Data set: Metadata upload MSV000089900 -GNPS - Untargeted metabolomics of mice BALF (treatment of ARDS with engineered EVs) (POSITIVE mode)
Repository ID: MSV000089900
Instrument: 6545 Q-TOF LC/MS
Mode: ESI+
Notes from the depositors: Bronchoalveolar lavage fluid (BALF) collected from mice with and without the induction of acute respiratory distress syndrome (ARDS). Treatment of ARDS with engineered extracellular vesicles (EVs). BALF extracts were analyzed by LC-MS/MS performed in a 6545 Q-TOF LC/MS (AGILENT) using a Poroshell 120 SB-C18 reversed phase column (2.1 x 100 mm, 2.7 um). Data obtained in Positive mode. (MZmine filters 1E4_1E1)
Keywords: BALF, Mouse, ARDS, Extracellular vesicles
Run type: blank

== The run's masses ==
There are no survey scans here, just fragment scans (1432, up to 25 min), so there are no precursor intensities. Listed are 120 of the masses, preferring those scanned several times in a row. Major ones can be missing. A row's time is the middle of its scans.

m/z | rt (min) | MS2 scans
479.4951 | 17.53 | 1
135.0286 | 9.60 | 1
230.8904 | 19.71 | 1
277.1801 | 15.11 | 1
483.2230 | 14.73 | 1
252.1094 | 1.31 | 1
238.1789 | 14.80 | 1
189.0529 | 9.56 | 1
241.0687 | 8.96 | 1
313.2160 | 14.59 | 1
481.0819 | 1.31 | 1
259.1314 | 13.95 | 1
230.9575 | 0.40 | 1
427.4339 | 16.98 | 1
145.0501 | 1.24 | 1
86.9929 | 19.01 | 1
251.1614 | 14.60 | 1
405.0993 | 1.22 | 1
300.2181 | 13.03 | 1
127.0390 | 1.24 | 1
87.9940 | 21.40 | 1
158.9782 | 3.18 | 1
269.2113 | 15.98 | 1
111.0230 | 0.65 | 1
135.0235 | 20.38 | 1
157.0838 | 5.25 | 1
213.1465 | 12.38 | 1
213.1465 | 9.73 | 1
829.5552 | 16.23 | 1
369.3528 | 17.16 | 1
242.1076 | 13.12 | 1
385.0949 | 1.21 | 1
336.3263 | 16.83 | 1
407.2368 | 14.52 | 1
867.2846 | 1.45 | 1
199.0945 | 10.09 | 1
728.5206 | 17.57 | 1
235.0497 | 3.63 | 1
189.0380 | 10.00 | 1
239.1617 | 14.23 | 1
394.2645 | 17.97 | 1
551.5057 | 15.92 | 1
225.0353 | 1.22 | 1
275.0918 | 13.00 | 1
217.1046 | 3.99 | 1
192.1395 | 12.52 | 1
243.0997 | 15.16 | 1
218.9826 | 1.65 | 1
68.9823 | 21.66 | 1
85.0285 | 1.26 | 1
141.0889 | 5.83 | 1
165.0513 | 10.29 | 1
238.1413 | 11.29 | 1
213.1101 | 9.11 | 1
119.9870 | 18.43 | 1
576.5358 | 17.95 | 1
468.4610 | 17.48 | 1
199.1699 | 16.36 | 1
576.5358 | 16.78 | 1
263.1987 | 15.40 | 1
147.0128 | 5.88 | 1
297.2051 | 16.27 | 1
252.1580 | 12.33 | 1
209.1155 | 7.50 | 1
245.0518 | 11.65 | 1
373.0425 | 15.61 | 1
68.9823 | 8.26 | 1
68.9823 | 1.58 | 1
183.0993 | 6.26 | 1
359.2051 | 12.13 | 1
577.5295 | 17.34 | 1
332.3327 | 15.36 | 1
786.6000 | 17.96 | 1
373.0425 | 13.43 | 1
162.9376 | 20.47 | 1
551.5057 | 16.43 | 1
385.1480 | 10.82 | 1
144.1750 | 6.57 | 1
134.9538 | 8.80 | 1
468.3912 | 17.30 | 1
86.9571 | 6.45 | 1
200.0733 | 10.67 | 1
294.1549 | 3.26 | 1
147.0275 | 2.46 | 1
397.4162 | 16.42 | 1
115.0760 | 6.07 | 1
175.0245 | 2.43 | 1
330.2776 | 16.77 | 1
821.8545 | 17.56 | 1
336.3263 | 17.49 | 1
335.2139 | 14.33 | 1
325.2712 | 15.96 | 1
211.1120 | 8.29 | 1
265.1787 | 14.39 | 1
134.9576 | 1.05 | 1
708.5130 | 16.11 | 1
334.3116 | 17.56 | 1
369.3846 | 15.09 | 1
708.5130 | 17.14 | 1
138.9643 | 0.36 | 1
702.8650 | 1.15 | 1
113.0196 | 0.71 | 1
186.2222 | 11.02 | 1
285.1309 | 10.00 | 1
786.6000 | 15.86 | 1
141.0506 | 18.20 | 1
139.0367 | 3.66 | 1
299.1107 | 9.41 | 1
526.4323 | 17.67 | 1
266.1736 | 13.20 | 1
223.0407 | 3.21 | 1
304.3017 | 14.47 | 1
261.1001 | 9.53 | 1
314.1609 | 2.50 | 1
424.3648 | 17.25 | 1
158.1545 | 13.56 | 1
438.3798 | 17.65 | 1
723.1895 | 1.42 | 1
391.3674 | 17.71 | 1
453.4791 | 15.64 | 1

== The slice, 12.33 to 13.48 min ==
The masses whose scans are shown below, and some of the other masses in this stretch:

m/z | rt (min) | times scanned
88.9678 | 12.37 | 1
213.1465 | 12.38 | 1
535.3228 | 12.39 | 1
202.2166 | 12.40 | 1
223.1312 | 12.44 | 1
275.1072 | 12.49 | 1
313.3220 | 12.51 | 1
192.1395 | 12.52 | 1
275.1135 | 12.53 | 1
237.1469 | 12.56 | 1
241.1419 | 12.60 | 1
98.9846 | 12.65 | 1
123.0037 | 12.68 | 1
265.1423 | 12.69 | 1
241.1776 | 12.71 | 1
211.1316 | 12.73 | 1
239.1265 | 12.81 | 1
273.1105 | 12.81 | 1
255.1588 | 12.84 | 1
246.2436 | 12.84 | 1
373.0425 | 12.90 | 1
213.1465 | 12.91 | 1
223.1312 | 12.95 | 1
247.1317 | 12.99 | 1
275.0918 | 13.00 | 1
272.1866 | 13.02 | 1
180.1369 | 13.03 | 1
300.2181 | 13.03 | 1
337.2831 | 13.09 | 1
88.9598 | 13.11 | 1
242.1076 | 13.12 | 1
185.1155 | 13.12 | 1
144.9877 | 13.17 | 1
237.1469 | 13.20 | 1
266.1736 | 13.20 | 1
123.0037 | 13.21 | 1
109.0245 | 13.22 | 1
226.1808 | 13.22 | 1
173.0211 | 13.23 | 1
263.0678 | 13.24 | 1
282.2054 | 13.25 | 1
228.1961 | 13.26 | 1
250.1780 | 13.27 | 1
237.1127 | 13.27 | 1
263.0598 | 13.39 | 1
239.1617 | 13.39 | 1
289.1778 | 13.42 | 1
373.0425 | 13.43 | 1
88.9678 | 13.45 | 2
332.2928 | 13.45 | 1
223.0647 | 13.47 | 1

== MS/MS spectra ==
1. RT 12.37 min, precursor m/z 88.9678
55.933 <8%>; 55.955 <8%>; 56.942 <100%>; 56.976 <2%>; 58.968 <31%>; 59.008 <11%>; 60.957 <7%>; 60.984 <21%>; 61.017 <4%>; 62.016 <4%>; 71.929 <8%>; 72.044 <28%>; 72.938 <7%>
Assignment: Reads as inorganic or metal-containing ion. Confidence 0.80.

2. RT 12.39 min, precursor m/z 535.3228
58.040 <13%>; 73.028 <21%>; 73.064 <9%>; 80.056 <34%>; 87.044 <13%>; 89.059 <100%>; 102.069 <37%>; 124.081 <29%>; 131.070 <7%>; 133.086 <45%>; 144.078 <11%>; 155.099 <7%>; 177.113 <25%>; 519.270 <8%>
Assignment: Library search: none. Formula: undetermined.

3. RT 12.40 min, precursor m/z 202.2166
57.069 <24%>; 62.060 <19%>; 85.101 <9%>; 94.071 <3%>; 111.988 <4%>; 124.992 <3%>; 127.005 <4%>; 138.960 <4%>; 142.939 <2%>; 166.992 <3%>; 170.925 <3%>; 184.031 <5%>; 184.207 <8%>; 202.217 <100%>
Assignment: Likely formula C12H27NO ([M+H]+, ion C12H28NO+). Confidence 0.91.
Annotated peaks:
  202.217 precursor
  184.207 C12H26N+
  85.101 C6H13+
  62.060 C2H8NO+
  57.069 C4H9+

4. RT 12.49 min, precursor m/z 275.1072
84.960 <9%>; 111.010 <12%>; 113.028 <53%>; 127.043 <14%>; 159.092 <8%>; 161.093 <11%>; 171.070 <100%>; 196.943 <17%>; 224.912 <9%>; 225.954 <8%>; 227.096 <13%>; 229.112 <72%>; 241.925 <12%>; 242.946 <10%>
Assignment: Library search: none. Candidate ion formulas, none certain: C11H19N2O4S+, score 0.08.

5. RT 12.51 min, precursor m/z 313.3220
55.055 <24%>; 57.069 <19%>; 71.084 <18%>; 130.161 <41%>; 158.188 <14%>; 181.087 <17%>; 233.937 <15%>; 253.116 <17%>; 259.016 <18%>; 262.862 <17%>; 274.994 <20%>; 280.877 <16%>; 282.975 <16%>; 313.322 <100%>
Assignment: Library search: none. Formula: undetermined.

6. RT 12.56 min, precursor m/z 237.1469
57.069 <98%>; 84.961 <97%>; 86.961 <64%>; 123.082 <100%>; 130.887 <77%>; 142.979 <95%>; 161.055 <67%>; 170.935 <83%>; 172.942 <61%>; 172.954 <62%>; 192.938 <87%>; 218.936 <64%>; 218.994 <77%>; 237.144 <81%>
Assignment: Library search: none. Formula: undetermined.

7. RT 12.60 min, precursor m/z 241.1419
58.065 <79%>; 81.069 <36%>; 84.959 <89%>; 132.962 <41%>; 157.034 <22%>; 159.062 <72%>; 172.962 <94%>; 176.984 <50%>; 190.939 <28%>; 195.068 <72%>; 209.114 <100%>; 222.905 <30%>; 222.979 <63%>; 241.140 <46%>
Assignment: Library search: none. Formula: undetermined. Losses from the precursor: CH4O to 209.114.

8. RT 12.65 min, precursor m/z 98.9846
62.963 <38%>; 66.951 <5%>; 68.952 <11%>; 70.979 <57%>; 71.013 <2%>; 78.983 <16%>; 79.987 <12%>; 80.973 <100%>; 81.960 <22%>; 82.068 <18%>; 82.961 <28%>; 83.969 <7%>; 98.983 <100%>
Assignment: Reads as inorganic or metal-containing ion. Confidence 0.80.

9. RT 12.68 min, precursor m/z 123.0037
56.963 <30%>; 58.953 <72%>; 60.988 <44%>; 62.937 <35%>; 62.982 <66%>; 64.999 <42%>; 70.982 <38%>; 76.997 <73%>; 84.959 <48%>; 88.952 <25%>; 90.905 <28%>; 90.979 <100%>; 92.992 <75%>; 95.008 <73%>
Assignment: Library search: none. Formula: undetermined. Losses from the precursor: CO to 95.008, CH2O to 92.992, CH2O2 to 76.997, C2H4O2 to 62.982.

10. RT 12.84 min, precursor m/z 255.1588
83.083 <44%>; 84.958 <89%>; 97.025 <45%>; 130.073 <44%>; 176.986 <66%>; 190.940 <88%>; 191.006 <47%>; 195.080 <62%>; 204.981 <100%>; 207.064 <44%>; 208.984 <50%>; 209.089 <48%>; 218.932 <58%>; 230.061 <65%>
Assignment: Ion formula probably C14H23O4+. This scan alone may not settle the call. Much of the strong signal is not assigned to this ion.

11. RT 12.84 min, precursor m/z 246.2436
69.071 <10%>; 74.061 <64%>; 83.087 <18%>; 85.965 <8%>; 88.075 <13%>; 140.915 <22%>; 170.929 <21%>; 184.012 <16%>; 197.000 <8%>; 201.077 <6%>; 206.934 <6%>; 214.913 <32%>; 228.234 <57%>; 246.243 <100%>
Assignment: Composition C14H32NO2+; not identified further. Confidence 0.93.
Annotated peaks:
  246.243 precursor
  228.234 C14H30NO+
  88.075 C4H10NO+
  83.087 C6H11+
  74.061 C3H8NO+
  69.071 C5H9+

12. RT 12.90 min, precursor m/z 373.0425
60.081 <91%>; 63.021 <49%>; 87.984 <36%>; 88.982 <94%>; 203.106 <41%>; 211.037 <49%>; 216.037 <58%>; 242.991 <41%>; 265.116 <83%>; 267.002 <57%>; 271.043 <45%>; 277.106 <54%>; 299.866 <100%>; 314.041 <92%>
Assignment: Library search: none. Formula: undetermined.

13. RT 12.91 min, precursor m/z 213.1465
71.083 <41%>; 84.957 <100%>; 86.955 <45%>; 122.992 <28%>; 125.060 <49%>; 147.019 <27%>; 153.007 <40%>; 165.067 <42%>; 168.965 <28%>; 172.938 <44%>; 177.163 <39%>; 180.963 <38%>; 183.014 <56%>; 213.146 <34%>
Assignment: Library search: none. Formula: undetermined.

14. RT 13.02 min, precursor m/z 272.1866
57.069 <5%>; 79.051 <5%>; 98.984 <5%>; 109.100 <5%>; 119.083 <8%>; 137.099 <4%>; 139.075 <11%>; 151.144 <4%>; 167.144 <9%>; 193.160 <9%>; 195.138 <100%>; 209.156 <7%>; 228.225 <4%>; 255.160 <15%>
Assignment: Composition C14H26NO4+; not identified further. This ion alone may not settle the call. Confidence 0.93.
Annotated peaks:
  255.160 C14H23O4+
  209.156 C13H21O2+
  195.138 C12H19O2+
  193.160 C13H21O+
  167.144 C11H19O+
  139.075 C8H11O2+
  109.100 C8H13+
  57.069 C4H9+

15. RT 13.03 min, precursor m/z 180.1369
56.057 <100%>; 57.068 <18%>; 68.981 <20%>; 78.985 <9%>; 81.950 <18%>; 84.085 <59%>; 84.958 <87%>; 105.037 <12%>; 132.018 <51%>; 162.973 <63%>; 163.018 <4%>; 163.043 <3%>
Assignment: Composition C9H19NNaO+; not identified further. This ion alone may not settle the call. Much of the strong signal is not assigned to this ion.

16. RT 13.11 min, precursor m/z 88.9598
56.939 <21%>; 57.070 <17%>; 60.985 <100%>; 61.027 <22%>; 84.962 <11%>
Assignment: Reads as inorganic or metal-containing ion. Confidence 0.80.

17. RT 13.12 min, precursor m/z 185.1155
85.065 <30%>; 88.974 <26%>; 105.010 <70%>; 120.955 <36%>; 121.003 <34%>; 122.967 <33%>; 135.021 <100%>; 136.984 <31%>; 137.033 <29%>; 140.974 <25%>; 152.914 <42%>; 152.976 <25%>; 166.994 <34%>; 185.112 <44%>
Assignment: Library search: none. Formula: undetermined.

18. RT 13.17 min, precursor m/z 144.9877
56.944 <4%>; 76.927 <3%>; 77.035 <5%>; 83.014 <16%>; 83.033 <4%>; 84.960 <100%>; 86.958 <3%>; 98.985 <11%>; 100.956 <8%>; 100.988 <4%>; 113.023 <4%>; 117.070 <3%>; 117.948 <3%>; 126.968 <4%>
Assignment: Reads as inorganic or metal-containing ion. Confidence 0.80.

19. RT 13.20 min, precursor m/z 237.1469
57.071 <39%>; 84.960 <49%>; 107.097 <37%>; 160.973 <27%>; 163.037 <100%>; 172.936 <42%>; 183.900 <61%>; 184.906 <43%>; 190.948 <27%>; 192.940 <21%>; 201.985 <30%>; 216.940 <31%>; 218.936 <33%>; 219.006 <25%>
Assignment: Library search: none. Formula: undetermined.

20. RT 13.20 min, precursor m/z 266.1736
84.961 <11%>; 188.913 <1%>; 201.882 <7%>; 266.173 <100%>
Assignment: Ion formula probably C13H25NNaO3+. This ion alone may not settle the call.

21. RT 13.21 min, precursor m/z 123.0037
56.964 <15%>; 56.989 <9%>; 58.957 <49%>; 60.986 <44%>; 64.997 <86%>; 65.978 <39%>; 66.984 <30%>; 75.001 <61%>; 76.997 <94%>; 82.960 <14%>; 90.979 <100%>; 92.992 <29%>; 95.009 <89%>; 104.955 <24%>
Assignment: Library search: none. Formula: undetermined. Losses from the precursor: CO to 95.009, CH2O2 to 76.997, CH4S to 75.001.

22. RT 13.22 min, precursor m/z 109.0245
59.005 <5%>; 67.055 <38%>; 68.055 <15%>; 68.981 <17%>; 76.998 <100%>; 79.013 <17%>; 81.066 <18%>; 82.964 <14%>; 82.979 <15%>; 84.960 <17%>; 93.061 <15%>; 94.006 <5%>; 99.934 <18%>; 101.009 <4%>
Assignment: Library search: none. Formula: undetermined. Losses from the precursor: CH2O to 79.013, CH4O to 76.998.

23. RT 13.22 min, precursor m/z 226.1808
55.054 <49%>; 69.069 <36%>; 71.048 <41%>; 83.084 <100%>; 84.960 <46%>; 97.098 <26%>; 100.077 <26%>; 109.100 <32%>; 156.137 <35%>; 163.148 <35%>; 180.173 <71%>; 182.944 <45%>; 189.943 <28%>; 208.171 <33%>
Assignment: Composition C13H24NO2+; not identified further. Confidence 0.95.
Annotated peaks:
  208.171 C13H22NO+
  180.173 C12H22N+
  163.148 C12H19+
  109.100 C8H13+
  100.077 C5H10NO+
  71.048 C4H7O+
  69.069 C5H9+
  55.054 C4H7+

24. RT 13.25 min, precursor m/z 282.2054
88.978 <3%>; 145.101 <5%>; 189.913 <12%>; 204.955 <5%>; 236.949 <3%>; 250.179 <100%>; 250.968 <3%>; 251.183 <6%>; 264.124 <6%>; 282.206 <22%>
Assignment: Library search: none. Candidate ion formulas, none certain: C16H28NO3+, score 0.34. Losses from the precursor: CH4O to 250.179.

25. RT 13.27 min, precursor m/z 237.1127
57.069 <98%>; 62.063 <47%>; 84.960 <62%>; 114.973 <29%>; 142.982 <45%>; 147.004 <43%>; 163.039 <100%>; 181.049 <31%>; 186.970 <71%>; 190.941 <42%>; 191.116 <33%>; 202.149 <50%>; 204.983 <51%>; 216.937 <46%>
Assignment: Ion formula probably C13H17O4+. Much of the strong signal is not assigned to this ion.

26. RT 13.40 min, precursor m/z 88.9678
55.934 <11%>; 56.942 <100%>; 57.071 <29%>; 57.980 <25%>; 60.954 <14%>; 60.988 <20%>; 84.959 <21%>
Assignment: Reads as inorganic or metal-containing ion. Confidence 0.80.

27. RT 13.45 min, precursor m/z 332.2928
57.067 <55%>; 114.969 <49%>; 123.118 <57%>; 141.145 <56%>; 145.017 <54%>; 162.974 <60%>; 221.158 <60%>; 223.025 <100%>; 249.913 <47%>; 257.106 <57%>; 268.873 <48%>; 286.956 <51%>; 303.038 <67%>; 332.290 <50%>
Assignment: Ion formula probably C20H39NNaO+. This ion alone may not settle the call. Much of the strong signal is not assigned to this ion.

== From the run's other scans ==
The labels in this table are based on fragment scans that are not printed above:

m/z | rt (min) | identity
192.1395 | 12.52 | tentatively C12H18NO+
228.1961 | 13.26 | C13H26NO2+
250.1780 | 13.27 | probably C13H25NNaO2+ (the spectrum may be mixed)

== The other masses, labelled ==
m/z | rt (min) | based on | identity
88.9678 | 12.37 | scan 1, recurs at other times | probably an inorganic or metal-containing ion (perhaps background, or a peak's tail)
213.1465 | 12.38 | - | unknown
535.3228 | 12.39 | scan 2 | unknown
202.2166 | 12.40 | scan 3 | probably C12H27NO [M+H]+
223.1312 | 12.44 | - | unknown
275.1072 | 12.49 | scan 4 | unknown
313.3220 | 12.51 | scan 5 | unknown
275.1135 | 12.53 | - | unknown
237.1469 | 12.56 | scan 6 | unknown
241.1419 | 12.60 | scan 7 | unknown
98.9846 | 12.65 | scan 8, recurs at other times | probably an inorganic or metal-containing ion (perhaps background, or a peak's tail)
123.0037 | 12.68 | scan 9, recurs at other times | unknown (perhaps background, or a peak's tail)
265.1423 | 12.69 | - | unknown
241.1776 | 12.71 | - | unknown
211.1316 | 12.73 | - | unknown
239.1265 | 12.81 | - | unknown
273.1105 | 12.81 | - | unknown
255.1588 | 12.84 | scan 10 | tentatively C14H23O4+ (the spectrum may be mixed)
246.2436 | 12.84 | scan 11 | C14H32NO2+
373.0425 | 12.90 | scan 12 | unknown
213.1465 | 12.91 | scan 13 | unknown
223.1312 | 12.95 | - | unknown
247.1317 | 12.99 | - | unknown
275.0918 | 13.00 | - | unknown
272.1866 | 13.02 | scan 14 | probably C14H26NO4+
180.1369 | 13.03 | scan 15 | probably C9H19NNaO+ (the spectrum may be mixed)
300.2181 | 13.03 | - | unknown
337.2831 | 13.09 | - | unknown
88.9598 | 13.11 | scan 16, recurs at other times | probably an inorganic or metal-containing ion (perhaps background, or a peak's tail)
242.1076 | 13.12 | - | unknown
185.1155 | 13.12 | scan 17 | unknown
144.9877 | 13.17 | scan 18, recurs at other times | probably an inorganic or metal-containing ion (perhaps background, or a peak's tail)
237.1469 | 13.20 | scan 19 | unknown
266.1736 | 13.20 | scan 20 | tentatively C13H25NNaO3+
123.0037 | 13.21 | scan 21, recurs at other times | unknown (perhaps background, or a peak's tail)
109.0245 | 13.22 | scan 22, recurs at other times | unknown (perhaps background, or a peak's tail)
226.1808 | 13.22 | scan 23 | C13H24NO2+
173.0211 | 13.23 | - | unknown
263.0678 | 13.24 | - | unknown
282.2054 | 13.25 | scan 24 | unknown
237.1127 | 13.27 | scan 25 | tentatively C13H17O4+ (the spectrum may be mixed)
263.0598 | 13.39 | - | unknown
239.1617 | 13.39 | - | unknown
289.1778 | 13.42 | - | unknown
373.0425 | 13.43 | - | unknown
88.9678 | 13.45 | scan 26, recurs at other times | probably an inorganic or metal-containing ion (perhaps background, or a peak's tail)
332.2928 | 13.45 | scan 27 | tentatively C20H39NNaO+ (the spectrum may be mixed)
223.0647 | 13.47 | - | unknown